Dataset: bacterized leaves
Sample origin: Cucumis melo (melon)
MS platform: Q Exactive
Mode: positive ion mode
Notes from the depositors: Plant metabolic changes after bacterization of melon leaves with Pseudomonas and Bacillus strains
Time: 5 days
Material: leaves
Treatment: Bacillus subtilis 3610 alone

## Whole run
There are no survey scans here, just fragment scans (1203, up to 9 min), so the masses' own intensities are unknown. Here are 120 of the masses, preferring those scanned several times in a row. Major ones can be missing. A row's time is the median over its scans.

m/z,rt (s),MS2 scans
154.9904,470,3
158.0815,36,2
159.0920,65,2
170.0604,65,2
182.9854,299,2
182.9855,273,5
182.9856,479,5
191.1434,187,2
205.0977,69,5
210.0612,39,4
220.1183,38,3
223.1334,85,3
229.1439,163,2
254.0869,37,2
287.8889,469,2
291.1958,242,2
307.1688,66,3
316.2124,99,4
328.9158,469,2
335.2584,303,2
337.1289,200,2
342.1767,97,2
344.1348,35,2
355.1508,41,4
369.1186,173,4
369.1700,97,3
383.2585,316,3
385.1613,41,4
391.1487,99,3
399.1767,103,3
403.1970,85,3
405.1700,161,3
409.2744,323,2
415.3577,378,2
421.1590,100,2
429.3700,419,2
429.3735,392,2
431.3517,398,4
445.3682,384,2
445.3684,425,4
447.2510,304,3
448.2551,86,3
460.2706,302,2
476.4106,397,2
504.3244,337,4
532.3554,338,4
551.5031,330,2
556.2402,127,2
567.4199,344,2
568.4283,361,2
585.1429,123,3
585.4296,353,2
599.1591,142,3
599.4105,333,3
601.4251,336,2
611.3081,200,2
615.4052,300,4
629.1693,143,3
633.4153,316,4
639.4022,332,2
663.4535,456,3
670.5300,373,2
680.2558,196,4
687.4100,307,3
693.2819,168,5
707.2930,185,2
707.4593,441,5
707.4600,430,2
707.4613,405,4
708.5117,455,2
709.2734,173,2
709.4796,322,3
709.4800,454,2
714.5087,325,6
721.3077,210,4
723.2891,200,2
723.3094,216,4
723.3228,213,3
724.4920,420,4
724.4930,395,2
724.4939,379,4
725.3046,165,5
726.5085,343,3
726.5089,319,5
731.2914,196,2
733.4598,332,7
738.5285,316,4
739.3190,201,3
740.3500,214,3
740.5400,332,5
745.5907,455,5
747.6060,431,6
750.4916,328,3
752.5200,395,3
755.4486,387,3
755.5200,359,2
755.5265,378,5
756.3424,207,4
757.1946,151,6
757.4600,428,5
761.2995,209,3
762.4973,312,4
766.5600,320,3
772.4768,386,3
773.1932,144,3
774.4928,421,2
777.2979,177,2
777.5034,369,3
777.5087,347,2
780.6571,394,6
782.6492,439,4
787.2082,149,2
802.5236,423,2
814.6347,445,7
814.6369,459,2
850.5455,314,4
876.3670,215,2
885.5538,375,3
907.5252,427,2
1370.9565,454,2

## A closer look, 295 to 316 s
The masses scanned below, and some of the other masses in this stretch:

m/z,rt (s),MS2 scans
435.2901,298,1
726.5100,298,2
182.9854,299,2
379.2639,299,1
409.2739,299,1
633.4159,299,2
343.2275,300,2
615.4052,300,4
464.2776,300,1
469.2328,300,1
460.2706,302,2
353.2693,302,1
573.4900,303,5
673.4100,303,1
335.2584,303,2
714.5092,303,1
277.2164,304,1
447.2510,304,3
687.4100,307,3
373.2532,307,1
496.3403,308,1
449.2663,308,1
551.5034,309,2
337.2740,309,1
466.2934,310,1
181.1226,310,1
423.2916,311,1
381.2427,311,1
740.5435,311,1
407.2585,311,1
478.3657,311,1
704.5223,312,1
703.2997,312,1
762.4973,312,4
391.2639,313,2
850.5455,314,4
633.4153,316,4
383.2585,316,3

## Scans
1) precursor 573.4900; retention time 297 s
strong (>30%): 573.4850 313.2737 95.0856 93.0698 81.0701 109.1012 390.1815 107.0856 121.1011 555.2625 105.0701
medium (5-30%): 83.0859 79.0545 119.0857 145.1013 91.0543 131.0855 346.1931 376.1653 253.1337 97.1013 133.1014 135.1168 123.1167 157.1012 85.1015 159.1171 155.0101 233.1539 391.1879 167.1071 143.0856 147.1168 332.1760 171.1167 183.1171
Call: Best ion formula, uncertain: C37H65O4+.
Annotated peaks:
- 573.4850 C37H65O4+ precursor
- 313.2737 C19H37O3+
- 233.1539 C15H21O2+
- 183.1171 C14H15+
- 171.1167 C13H15+
- 167.1071 C10H15O2+
- 159.1171 C12H15+
- 157.1012 C12H13+
- 147.1168 C11H15+
- 145.1013 C11H13+
- 143.0856 C11H11+
- 135.1168 C10H15+
- 133.1014 C10H13+
- 131.0855 C10H11+
- 123.1167 C9H15+
- 121.1011 C9H13+
- 119.0857 C9H11+
- 109.1012 C8H13+
- 107.0856 C8H11+
- 105.0701 C8H9+
- 97.1013 C7H13+
- 95.0856 C7H11+
- 93.0698 C7H9+
- 91.0543 C7H7+
- 85.1015 C6H13+
- 83.0859 C6H11+
- 81.0701 C6H9+
- 79.0545 C6H7+

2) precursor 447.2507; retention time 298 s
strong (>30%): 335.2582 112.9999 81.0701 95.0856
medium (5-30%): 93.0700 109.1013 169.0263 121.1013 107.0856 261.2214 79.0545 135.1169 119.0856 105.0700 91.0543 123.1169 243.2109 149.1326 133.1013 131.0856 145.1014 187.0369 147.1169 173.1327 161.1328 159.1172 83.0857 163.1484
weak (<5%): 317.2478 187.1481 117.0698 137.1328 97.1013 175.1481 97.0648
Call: Likely formula C22H39O7P ([M+H]+, ion C22H40O7P+).
Annotated peaks:
- 335.2582 C21H35O3+ (CH5O4P lost)
- 317.2478 C21H33O2+
- 261.2214 C18H29O+ (C4H11O6P lost)
- 243.2109 C18H27+
- 187.0369 C4H12O6P+
- 173.1327 C13H17+
- 169.0263 C4H10O5P+
- 163.1484 C12H19+
- 161.1328 C12H17+
- 159.1172 C12H15+
- 149.1326 C11H17+
- 147.1169 C11H15+
- 145.1014 C11H13+
- 135.1169 C10H15+
- 133.1013 C10H13+
- 131.0856 C10H11+
- 123.1169 C9H15+
- 121.1013 C9H13+
- 119.0856 C9H11+
- 112.9999 CH6O4P+
- 109.1013 C8H13+
- 107.0856 C8H11+
- 105.0700 C8H9+
- 95.0856 C7H11+
- 93.0700 C7H9+
- 91.0543 C7H7+
- 83.0857 C6H11+
- 81.0701 C6H9+
- 79.0545 C6H7+
Ranked candidates for C22H39O7P [M+H]+:
- CCC=CCC=CCC=CCCCCCCCC(=O)OCC(O)COP(=O)(O)OC (in silico): 0.11
- CCC=CCC=CCC=CCCCCCCCC(=O)OC(CO)COP(=O)(O)OC (in silico): 0.04
- something else: 0.85

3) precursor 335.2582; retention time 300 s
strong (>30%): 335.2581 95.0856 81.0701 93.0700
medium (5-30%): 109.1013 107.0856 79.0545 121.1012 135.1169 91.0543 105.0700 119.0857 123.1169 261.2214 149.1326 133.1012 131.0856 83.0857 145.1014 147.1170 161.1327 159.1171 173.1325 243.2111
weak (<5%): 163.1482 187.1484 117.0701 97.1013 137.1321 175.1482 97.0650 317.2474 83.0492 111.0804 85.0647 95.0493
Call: Composition C21H35O3+; not identified further. Possibly formed in the source.
Annotated peaks:
- 335.2581 C21H35O3+ precursor
- 261.2214 C18H29O+ (C3H6O2 lost)
- 243.2111 C18H27+ (C3H8O3 lost)
- 187.1484 C14H19+ (C7H16O3 lost)
- 175.1482 C13H19+ (C8H16O3 lost)
- 173.1325 C13H17+ (C8H18O3 lost)
- 163.1482 C12H19+ (C9H16O3 lost)
- 161.1327 C12H17+ (C9H18O3 lost)
- 159.1171 C12H15+ (C9H20O3 lost)
- 149.1326 C11H17+ (C10H18O3 lost)
- 147.1170 C11H15+ (C10H20O3 lost)
- 145.1014 C11H13+ (C10H22O3 lost)
- 137.1321 C10H17+ (C11H18O3 lost)
- 135.1169 C10H15+
- 133.1012 C10H13+
- 131.0856 C10H11+
- 123.1169 C9H15+
- 121.1012 C9H13+
- 119.0857 C9H11+
- 117.0701 C9H9+
- 109.1013 C8H13+
- 107.0856 C8H11+
- 105.0700 C8H9+
- 97.1013 C7H13+
- 97.0650 C6H9O+
- 95.0856 C7H11+
- 93.0700 C7H9+
- 91.0543 C7H7+
- 83.0857 C6H11+
- 81.0701 C6H9+
- 79.0545 C6H7+

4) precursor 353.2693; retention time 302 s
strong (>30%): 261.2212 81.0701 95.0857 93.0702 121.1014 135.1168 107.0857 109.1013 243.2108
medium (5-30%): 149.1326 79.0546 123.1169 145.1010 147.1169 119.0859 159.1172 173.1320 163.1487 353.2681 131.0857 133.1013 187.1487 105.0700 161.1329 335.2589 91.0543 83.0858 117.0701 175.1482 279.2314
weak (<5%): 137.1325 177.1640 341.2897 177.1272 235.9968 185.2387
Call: Composition C21H37O4+; not identified further.
Annotated peaks:
- 353.2681 C21H37O4+ precursor
- 335.2589 C21H35O3+ (H2O lost)
- 279.2314 C18H31O2+ (C3H6O2 lost)
- 261.2212 C18H29O+ (C3H8O3 lost)
- 243.2108 C18H27+
- 187.1487 C14H19+
- 177.1640 C13H21+ (C8H16O4 lost)
- 175.1482 C13H19+ (C8H18O4 lost)
- 173.1320 C13H17+
- 163.1487 C12H19+ (C9H18O4 lost)
- 161.1329 C12H17+ (C9H20O4 lost)
- 159.1172 C12H15+
- 149.1326 C11H17+
- 147.1169 C11H15+
- 145.1010 C11H13+
- 137.1325 C10H17+
- 135.1168 C10H15+
- 133.1013 C10H13+
- 131.0857 C10H11+
- 123.1169 C9H15+
- 121.1014 C9H13+
- 119.0859 C9H11+
- 117.0701 C9H9+
- 109.1013 C8H13+
- 107.0857 C8H11+
- 105.0700 C8H9+
- 95.0857 C7H11+
- 93.0702 C7H9+
- 91.0543 C7H7+
- 83.0858 C6H11+
- 81.0701 C6H9+
- 79.0546 C6H7+

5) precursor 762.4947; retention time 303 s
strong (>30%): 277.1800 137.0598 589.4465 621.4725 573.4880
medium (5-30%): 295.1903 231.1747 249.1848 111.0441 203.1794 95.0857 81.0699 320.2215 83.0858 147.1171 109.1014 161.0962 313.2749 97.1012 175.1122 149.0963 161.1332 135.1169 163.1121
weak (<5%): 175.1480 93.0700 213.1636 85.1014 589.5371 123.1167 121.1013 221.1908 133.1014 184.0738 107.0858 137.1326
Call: Low-mass fragments fit 163.1121 C11H15O+, 161.1332 C12H17+, 149.0963 C10H13O+, 147.1171 C11H15+, 135.1169 C10H15+, 111.0441 C6H7O2+, 109.1014 C8H13+, 97.1012 C7H13+, 95.0857 C7H11+, 83.0858 C6H11+, 81.0699 C6H9+. Formula: undetermined. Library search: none.

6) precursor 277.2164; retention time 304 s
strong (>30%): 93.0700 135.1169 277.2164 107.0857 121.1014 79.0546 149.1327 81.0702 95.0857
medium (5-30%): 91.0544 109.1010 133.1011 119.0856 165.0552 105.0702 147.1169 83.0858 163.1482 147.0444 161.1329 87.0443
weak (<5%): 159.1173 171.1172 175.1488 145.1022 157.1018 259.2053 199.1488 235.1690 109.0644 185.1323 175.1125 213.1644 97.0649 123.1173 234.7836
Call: Composition C18H29O2+; not identified further.
Annotated peaks:
- 277.2164 C18H29O2+ precursor
- 259.2053 C18H27O+ (H2O lost)
- 235.1690 C15H23O2+ (C3H6 lost)
- 199.1488 C15H19+
- 175.1488 C13H19+ (C5H10O2 lost)
- 163.1482 C12H19+ (C6H10O2 lost)
- 161.1329 C12H17+ (C6H12O2 lost)
- 159.1173 C12H15+ (C6H14O2 lost)
- 149.1327 C11H17+ (C7H12O2 lost)
- 147.1169 C11H15+ (C7H14O2 lost)
- 145.1022 C11H13+ (C7H16O2 lost)
- 135.1169 C10H15+ (C8H14O2 lost)
- 133.1011 C10H13+ (C8H16O2 lost)
- 121.1014 C9H13+ (C9H16O2 lost)
- 119.0856 C9H11+ (C9H18O2 lost)
- 109.1010 C8H13+ (C10H16O2 lost)
- 107.0857 C8H11+ (C10H18O2 lost)
- 105.0702 C8H9+ (C10H20O2 lost)
- 95.0857 C7H11+ (C11H18O2 lost)
- 93.0700 C7H9+ (C11H20O2 lost)
- 91.0544 C7H7+ (C11H22O2 lost)
- 87.0443 C4H7O2+ (C14H22 lost)
- 83.0858 C6H11+ (C12H18O2 lost)
- 81.0702 C6H9+ (C12H20O2 lost)
- 79.0546 C6H7+ (C12H22O2 lost)

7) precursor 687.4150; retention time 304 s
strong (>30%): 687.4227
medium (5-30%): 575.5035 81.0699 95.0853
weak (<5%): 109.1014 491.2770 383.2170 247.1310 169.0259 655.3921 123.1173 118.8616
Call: Low-mass fragments fit 123.1173 C9H15+, 109.1014 C8H13+, 95.0853 C7H11+, 81.0699 C6H9+. Formula: undetermined. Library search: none.

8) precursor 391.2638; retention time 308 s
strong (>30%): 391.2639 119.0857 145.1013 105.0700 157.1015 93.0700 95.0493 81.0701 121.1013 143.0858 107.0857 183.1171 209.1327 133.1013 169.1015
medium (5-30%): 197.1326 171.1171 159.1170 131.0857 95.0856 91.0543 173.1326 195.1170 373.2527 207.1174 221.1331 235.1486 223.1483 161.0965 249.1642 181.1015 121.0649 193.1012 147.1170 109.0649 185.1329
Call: Best ion formula, uncertain: C27H35O2+.
Annotated peaks:
- 391.2639 C27H35O2+ precursor
- 373.2527 C27H33O+ (H2O lost)
- 249.1642 C19H21+ (C8H14O2 lost)
- 235.1486 C18H19+ (C9H16O2 lost)
- 223.1483 C17H19+ (C10H16O2 lost)
- 221.1331 C17H17+ (C10H18O2 lost)
- 209.1327 C16H17+ (C11H18O2 lost)
- 207.1174 C16H15+ (C11H20O2 lost)
- 197.1326 C15H17+ (C12H18O2 lost)
- 195.1170 C15H15+ (C12H20O2 lost)
- 193.1012 C15H13+ (C12H22O2 lost)
- 185.1329 C14H17+
- 183.1171 C14H15+
- 181.1015 C14H13+
- 173.1326 C13H17+
- 171.1171 C13H15+
- 169.1015 C13H13+
- 161.0965 C11H13O+
- 159.1170 C12H15+
- 157.1015 C12H13+
- 147.1170 C11H15+
- 145.1013 C11H13+
- 143.0858 C11H11+
- 133.1013 C10H13+
- 131.0857 C10H11+
- 121.1013 C9H13+
- 121.0649 C8H9O+
- 119.0857 C9H11+
- 109.0649 C7H9O+
- 107.0857 C8H11+
- 105.0700 C8H9+
- 95.0856 C7H11+
- 95.0493 C6H7O+
- 93.0700 C7H9+
- 91.0543 C7H7+
- 81.0701 C6H9+

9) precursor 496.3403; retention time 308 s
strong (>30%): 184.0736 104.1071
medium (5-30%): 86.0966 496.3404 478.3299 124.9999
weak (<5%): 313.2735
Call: lysophosphatidylcholine; LPC 16:0; C24H50NO7P; [M+H]+. The spectrum gives chain length, not branching or attachment site.
Annotated peaks:
- 496.3404 C24H51NO7P+ precursor
- 478.3299 C24H49NO6P+ (H2O lost)
- 184.0736 C5H15NO4P+
- 124.9999 C2H6O4P+
- 104.1071 C5H14NO+
- 86.0966 C5H12N+

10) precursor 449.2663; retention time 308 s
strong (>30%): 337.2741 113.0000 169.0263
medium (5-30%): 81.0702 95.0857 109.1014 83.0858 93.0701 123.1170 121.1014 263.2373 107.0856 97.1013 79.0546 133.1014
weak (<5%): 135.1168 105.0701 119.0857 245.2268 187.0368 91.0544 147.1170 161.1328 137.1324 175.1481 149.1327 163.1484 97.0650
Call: Likely formula C22H41O7P ([M+H]+, ion C22H42O7P+). Likely class: Glycerophospholipids.
Annotated peaks:
- 337.2741 C21H37O3+ (CH5O4P lost)
- 263.2373 C18H31O+ (C4H11O6P lost)
- 245.2268 C18H29+
- 187.0368 C4H12O6P+
- 169.0263 C4H10O5P+
- 135.1168 C10H15+
- 133.1014 C10H13+
- 123.1170 C9H15+
- 121.1014 C9H13+
- 119.0857 C9H11+
- 113.0000 CH6O4P+
- 109.1014 C8H13+
- 107.0856 C8H11+
- 105.0701 C8H9+
- 97.1013 C7H13+
- 95.0857 C7H11+
- 93.0701 C7H9+
- 83.0858 C6H11+
- 81.0702 C6H9+
- 79.0546 C6H7+
Ranked candidates for C22H41O7P [M+H]+:
- CCCCCC=CCC=CCCCCCCCC(=O)OCC(O)COP(=O)(O)OC: 0.44
- CCCCCC=CCC=CCCCCCCCC(=O)OC(CO)COP(=O)(O)OC (in silico): 0.05
- something else: 0.51

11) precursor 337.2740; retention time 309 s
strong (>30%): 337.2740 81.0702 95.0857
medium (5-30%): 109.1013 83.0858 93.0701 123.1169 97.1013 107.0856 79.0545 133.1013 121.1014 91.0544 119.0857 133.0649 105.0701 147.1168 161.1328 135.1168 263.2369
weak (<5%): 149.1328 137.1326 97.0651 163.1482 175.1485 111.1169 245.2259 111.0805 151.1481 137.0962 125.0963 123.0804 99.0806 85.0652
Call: Composition C21H37O3+; not identified further. Possibly formed in the source.
Annotated peaks:
- 337.2740 C21H37O3+ precursor
- 263.2369 C18H31O+ (C3H6O2 lost)
- 245.2259 C18H29+ (C3H8O3 lost)
- 175.1485 C13H19+ (C8H18O3 lost)
- 163.1482 C12H19+ (C9H18O3 lost)
- 161.1328 C12H17+ (C9H20O3 lost)
- 151.1481 C11H19+ (C10H18O3 lost)
- 149.1328 C11H17+ (C10H20O3 lost)
- 147.1168 C11H15+ (C10H22O3 lost)
- 137.1326 C10H17+
- 135.1168 C10H15+
- 133.1013 C10H13+
- 133.0649 C9H9O+
- 123.1169 C9H15+
- 121.1014 C9H13+
- 119.0857 C9H11+
- 111.1169 C8H15+
- 111.0805 C7H11O+
- 109.1013 C8H13+
- 107.0856 C8H11+
- 105.0701 C8H9+
- 97.1013 C7H13+
- 97.0651 C6H9O+
- 95.0857 C7H11+
- 93.0701 C7H9+
- 91.0544 C7H7+
- 83.0858 C6H11+
- 81.0702 C6H9+
- 79.0545 C6H7+

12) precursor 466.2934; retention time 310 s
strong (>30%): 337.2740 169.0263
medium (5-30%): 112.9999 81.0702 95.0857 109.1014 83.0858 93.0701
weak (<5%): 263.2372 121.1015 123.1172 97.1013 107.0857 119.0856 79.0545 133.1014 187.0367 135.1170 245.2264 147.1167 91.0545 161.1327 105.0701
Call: Comes out with scan 10, and the two masses fit one molecule, C22H41O7P, as [M+H]+ there and [M+NH4]+ here. [M+NH4]+ of C22H41O7P; a weak lead is CCCCCC=CCC=CCCCCCCCC(=O)OCC(O)COP(=O)(O)OC or something close to it. Likely class: Glycerophospholipids.
Annotated peaks:
- 337.2740 C21H37O3+
- 263.2372 C18H31O+
- 169.0263 C4H10O5P+
- 123.1172 C9H15+
- 121.1015 C9H13+
- 112.9999 CH6O4P+
- 109.1014 C8H13+
- 107.0857 C8H11+
- 97.1013 C7H13+
- 95.0857 C7H11+
- 93.0701 C7H9+
- 83.0858 C6H11+
- 81.0702 C6H9+

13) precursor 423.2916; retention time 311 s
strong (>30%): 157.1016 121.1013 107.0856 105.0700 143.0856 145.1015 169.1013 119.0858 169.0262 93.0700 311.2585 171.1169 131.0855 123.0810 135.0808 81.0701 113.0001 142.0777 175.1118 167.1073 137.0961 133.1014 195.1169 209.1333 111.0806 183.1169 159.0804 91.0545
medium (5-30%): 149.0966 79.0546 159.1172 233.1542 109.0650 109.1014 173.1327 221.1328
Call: Likely formula C28H38O3 ([M+H]+, ion C28H39O3+).
Annotated peaks:
- 233.1542 C15H21O2+ (C13H18O lost)
- 221.1328 C17H17+
- 209.1333 C16H17+
- 195.1169 C15H15+
- 183.1169 C14H15+
- 175.1118 C12H15O+
- 173.1327 C13H17+
- 171.1169 C13H15+
- 169.1013 C13H13+
- 167.1073 C10H15O2+
- 159.1172 C12H15+
- 159.0804 C11H11O+
- 157.1016 C12H13+
- 149.0966 C10H13O+
- 145.1015 C11H13+
- 143.0856 C11H11+
- 142.0777 C11H10+•
- 137.0961 C9H13O+
- 135.0808 C9H11O+
- 133.1014 C10H13+
- 131.0855 C10H11+
- 123.0810 C8H11O+
- 121.1013 C9H13+
- 119.0858 C9H11+
- 111.0806 C7H11O+
- 109.1014 C8H13+
- 109.0650 C7H9O+
- 107.0856 C8H11+
- 105.0700 C8H9+
- 93.0700 C7H9+
- 91.0545 C7H7+
- 81.0701 C6H9+
- 79.0546 C6H7+

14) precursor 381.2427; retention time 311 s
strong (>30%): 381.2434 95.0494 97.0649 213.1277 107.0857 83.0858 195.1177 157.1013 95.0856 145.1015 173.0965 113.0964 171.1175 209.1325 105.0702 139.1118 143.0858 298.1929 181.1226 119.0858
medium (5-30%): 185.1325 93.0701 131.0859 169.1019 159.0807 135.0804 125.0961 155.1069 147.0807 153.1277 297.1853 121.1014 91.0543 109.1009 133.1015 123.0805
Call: Composition C25H33O3+; not identified further.
Annotated peaks:
- 381.2434 C25H33O3+ precursor
- 298.1929 C20H26O2+•
- 297.1853 C20H25O2+ (C5H8O lost)
- 213.1277 C15H17O+ (C10H16O2 lost)
- 209.1325 C16H17+ (C9H16O3 lost)
- 195.1177 C15H15+ (C10H18O3 lost)
- 185.1325 C14H17+ (C11H16O3 lost)
- 181.1226 C11H17O2+
- 173.0965 C12H13O+
- 171.1175 C13H15+
- 169.1019 C13H13+
- 159.0807 C11H11O+
- 157.1013 C12H13+
- 155.1069 C9H15O2+
- 153.1277 C10H17O+
- 147.0807 C10H11O+
- 145.1015 C11H13+
- 143.0858 C11H11+
- 139.1118 C9H15O+
- 135.0804 C9H11O+
- 133.1015 C10H13+
- 131.0859 C10H11+
- 125.0961 C8H13O+
- 123.0805 C8H11O+
- 121.1014 C9H13+
- 119.0858 C9H11+
- 113.0964 C7H13O+
- 109.1009 C8H13+
- 107.0857 C8H11+
- 105.0702 C8H9+
- 97.0649 C6H9O+
- 95.0856 C7H11+
- 95.0494 C6H7O+
- 93.0701 C7H9+
- 91.0543 C7H7+
- 83.0858 C6H11+

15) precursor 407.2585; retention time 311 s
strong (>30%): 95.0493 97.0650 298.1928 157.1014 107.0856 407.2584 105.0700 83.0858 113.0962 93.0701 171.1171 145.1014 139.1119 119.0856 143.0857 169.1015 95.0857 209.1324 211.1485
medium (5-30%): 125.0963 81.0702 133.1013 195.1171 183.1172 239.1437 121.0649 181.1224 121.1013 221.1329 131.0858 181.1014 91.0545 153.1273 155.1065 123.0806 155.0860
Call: Best ion formula, uncertain: C27H35O3+.
Annotated peaks:
- 407.2584 C27H35O3+ precursor
- 298.1928 C20H26O2+•
- 239.1437 C17H19O+ (C10H16O2 lost)
- 221.1329 C17H17+ (C10H18O3 lost)
- 211.1485 C16H19+ (C11H16O3 lost)
- 209.1324 C16H17+ (C11H18O3 lost)
- 195.1171 C15H15+
- 183.1172 C14H15+
- 181.1224 C11H17O2+
- 181.1014 C14H13+
- 171.1171 C13H15+
- 169.1015 C13H13+
- 157.1014 C12H13+
- 155.1065 C9H15O2+
- 155.0860 C12H11+
- 153.1273 C10H17O+
- 145.1014 C11H13+
- 143.0857 C11H11+
- 139.1119 C9H15O+
- 133.1013 C10H13+
- 131.0858 C10H11+
- 125.0963 C8H13O+
- 123.0806 C8H11O+
- 121.1013 C9H13+
- 121.0649 C8H9O+
- 119.0856 C9H11+
- 113.0962 C7H13O+
- 107.0856 C8H11+
- 105.0700 C8H9+
- 97.0650 C6H9O+
- 95.0857 C7H11+
- 95.0493 C6H7O+
- 93.0701 C7H9+
- 91.0545 C7H7+
- 83.0858 C6H11+
- 81.0702 C6H9+

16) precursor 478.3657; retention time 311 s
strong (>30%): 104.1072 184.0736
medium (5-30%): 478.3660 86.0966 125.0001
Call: Composition C25H53NO5P+; not identified further. Likely class: Glycerophospholipids.
Annotated peaks:
- 478.3660 C25H53NO5P+ precursor
- 184.0736 C5H15NO4P+
- 125.0001 C2H6O4P+
- 104.1072 C5H14NO+
- 86.0966 C5H12N+

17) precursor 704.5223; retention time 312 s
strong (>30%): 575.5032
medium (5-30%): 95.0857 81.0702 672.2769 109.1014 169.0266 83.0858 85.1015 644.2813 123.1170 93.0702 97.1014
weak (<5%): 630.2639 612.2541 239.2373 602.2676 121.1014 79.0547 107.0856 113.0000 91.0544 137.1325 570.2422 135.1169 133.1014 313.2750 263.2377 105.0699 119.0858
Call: Composition C38H75NO8P+; not identified further. Likely class: Glycerophospholipids.
Annotated peaks:
- 575.5032 C37H67O4+
- 239.2373 C16H31O+
- 169.0266 C4H10O5P+
- 123.1170 C9H15+
- 109.1014 C8H13+
- 97.1014 C7H13+
- 95.0857 C7H11+
- 93.0702 C7H9+
- 85.1015 C6H13+
- 83.0858 C6H11+
- 81.0702 C6H9+

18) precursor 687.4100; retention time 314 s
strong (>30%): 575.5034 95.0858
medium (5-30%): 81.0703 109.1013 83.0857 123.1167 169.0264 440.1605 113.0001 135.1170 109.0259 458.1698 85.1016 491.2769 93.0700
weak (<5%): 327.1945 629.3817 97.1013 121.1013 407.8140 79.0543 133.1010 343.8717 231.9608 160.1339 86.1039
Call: Best ion formula, uncertain: C35H55N6O8+. This spectrum alone may not be enough to confirm it.

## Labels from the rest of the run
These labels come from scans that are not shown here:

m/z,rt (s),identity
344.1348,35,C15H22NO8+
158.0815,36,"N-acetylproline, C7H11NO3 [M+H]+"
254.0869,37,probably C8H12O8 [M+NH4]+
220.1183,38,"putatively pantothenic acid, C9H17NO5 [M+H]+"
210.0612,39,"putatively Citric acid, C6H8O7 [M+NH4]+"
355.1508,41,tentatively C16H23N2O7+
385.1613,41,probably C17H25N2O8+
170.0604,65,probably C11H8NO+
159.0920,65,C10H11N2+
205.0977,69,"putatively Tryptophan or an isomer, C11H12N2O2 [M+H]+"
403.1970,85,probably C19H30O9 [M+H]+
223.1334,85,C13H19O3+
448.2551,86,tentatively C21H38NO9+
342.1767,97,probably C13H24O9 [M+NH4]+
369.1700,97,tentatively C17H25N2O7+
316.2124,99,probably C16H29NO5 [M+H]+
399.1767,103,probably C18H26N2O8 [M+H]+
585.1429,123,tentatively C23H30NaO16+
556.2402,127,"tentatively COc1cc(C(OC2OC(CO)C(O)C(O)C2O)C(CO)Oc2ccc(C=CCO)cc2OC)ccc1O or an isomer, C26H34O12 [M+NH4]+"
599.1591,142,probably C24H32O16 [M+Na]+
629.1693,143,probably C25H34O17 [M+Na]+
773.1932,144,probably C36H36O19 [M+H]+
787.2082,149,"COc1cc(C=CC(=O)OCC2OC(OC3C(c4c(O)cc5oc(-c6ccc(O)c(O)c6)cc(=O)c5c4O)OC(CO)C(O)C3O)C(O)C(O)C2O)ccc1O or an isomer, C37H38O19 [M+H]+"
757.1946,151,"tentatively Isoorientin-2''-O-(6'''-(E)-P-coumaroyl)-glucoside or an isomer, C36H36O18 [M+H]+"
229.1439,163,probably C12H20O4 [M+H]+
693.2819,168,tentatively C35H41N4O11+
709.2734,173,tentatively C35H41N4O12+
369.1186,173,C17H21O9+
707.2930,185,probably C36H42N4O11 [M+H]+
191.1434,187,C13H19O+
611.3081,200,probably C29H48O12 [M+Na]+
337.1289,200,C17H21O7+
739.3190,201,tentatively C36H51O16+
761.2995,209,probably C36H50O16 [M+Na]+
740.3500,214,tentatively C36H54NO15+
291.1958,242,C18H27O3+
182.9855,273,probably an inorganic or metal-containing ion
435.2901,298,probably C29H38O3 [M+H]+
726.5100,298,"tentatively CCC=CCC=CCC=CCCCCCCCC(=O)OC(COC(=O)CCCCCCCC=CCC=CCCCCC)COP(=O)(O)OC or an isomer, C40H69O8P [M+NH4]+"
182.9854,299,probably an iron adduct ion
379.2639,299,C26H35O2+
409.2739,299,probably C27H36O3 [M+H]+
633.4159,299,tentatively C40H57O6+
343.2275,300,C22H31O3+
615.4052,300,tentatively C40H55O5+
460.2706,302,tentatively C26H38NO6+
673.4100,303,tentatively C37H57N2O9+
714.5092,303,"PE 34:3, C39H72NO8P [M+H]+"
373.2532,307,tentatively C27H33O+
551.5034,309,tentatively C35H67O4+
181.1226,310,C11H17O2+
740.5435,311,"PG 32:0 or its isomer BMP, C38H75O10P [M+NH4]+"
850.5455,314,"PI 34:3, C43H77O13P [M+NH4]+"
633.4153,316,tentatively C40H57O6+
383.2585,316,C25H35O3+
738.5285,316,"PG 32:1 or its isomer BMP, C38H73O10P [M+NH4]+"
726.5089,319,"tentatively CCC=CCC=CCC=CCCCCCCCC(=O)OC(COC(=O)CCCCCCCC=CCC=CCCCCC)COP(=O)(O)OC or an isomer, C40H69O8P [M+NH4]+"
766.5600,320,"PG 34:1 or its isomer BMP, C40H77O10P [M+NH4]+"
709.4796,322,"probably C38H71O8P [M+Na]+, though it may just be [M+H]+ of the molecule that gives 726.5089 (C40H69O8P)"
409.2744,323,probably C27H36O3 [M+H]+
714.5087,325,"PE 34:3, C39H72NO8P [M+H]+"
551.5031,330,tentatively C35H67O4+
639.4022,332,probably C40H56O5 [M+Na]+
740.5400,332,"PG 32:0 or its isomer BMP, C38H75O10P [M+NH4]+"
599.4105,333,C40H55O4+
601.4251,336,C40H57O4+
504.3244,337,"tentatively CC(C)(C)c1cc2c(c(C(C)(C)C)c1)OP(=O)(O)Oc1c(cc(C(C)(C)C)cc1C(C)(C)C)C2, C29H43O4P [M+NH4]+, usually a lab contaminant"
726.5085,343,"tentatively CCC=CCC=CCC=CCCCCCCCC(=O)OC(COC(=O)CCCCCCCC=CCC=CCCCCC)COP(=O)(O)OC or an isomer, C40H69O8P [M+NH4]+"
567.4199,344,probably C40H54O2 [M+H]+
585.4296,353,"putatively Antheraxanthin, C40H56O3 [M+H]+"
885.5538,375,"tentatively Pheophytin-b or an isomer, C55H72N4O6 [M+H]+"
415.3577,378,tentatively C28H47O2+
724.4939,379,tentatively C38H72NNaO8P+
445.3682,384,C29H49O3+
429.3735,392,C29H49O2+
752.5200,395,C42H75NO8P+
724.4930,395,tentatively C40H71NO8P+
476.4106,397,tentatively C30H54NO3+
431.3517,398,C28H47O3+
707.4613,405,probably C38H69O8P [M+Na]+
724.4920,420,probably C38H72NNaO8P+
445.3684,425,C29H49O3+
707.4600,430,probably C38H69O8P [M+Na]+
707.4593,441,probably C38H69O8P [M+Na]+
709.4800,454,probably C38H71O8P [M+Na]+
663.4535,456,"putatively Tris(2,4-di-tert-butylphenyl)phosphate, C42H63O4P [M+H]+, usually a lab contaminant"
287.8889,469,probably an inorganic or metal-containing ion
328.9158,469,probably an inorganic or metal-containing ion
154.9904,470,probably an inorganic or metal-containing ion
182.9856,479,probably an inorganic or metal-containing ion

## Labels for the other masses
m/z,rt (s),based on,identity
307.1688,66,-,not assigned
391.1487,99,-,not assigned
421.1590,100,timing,probably [M+Na]+ of the molecule that gives 399.1767 (C18H26N2O8)
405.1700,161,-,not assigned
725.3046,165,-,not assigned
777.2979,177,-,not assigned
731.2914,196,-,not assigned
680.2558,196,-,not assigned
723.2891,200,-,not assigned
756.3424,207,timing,probably [M+NH4]+ of the molecule that gives 761.2995 (C36H50O16)
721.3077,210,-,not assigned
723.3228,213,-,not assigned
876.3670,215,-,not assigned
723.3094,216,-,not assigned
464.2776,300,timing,probably [M+NH4]+ of the molecule that gives 447.2510 (C22H39O7P)
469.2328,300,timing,probably [M+Na]+ of the molecule that gives 447.2510 (C22H39O7P)
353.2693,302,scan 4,C21H37O4+
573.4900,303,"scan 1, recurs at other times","tentatively C37H65O4+ (perhaps background, or a peak's tail)"
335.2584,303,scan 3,C21H35O3+
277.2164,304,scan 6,C18H29O2+
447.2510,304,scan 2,probably C22H39O7P [M+H]+
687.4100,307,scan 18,tentatively C35H55N6O8+
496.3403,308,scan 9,"LPC 16:0, C24H50NO7P [M+H]+"
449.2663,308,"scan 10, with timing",probably [M+H]+ of the molecule that gives 466.2934 (tentatively CCCCCC=CCC=CCCCCCCCC(=O)OCC(O)COP(=O)(O)OC or an isomer)
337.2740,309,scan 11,C21H37O3+
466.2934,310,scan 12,"tentatively CCCCCC=CCC=CCCCCCCCC(=O)OCC(O)COP(=O)(O)OC or an isomer, C22H41O7P [M+NH4]+"
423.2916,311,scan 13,probably C28H38O3 [M+H]+
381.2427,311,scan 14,C25H33O3+
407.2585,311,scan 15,tentatively C27H35O3+
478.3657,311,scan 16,C25H53NO5P+
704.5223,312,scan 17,C38H75NO8P+
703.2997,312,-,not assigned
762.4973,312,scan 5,not assigned
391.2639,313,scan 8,tentatively C27H35O2+
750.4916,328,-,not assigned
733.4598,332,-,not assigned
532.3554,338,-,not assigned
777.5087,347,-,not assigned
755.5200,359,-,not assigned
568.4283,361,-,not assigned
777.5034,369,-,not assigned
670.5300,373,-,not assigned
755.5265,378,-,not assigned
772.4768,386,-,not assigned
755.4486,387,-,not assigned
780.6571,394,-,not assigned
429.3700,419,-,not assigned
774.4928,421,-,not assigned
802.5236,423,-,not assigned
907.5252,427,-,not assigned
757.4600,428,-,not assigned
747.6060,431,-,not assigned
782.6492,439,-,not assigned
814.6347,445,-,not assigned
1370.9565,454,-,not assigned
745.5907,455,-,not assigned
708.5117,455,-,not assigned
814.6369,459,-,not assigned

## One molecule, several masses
- At 103 s, 2 masses probably come from one molecule, C18H26N2O8: 399.1767 [M+H]+ and 421.1590 [M+Na]+.
- At 209 s, 2 masses probably come from one molecule, C36H50O16: 761.2995 [M+Na]+ and 756.3424 [M+NH4]+.
- At 304 s, 3 masses probably come from one molecule, C22H39O7P: 447.2510 [M+H]+, 469.2328 [M+Na]+ and 464.2776 [M+NH4]+.
- At 310 s, 2 masses probably come from one molecule, tentatively CCCCCC=CCC=CCCCCCCCC(=O)OCC(O)COP(=O)(O)OC or an isomer (C22H41O7P): 466.2934 [M+NH4]+ and 449.2663 [M+H]+.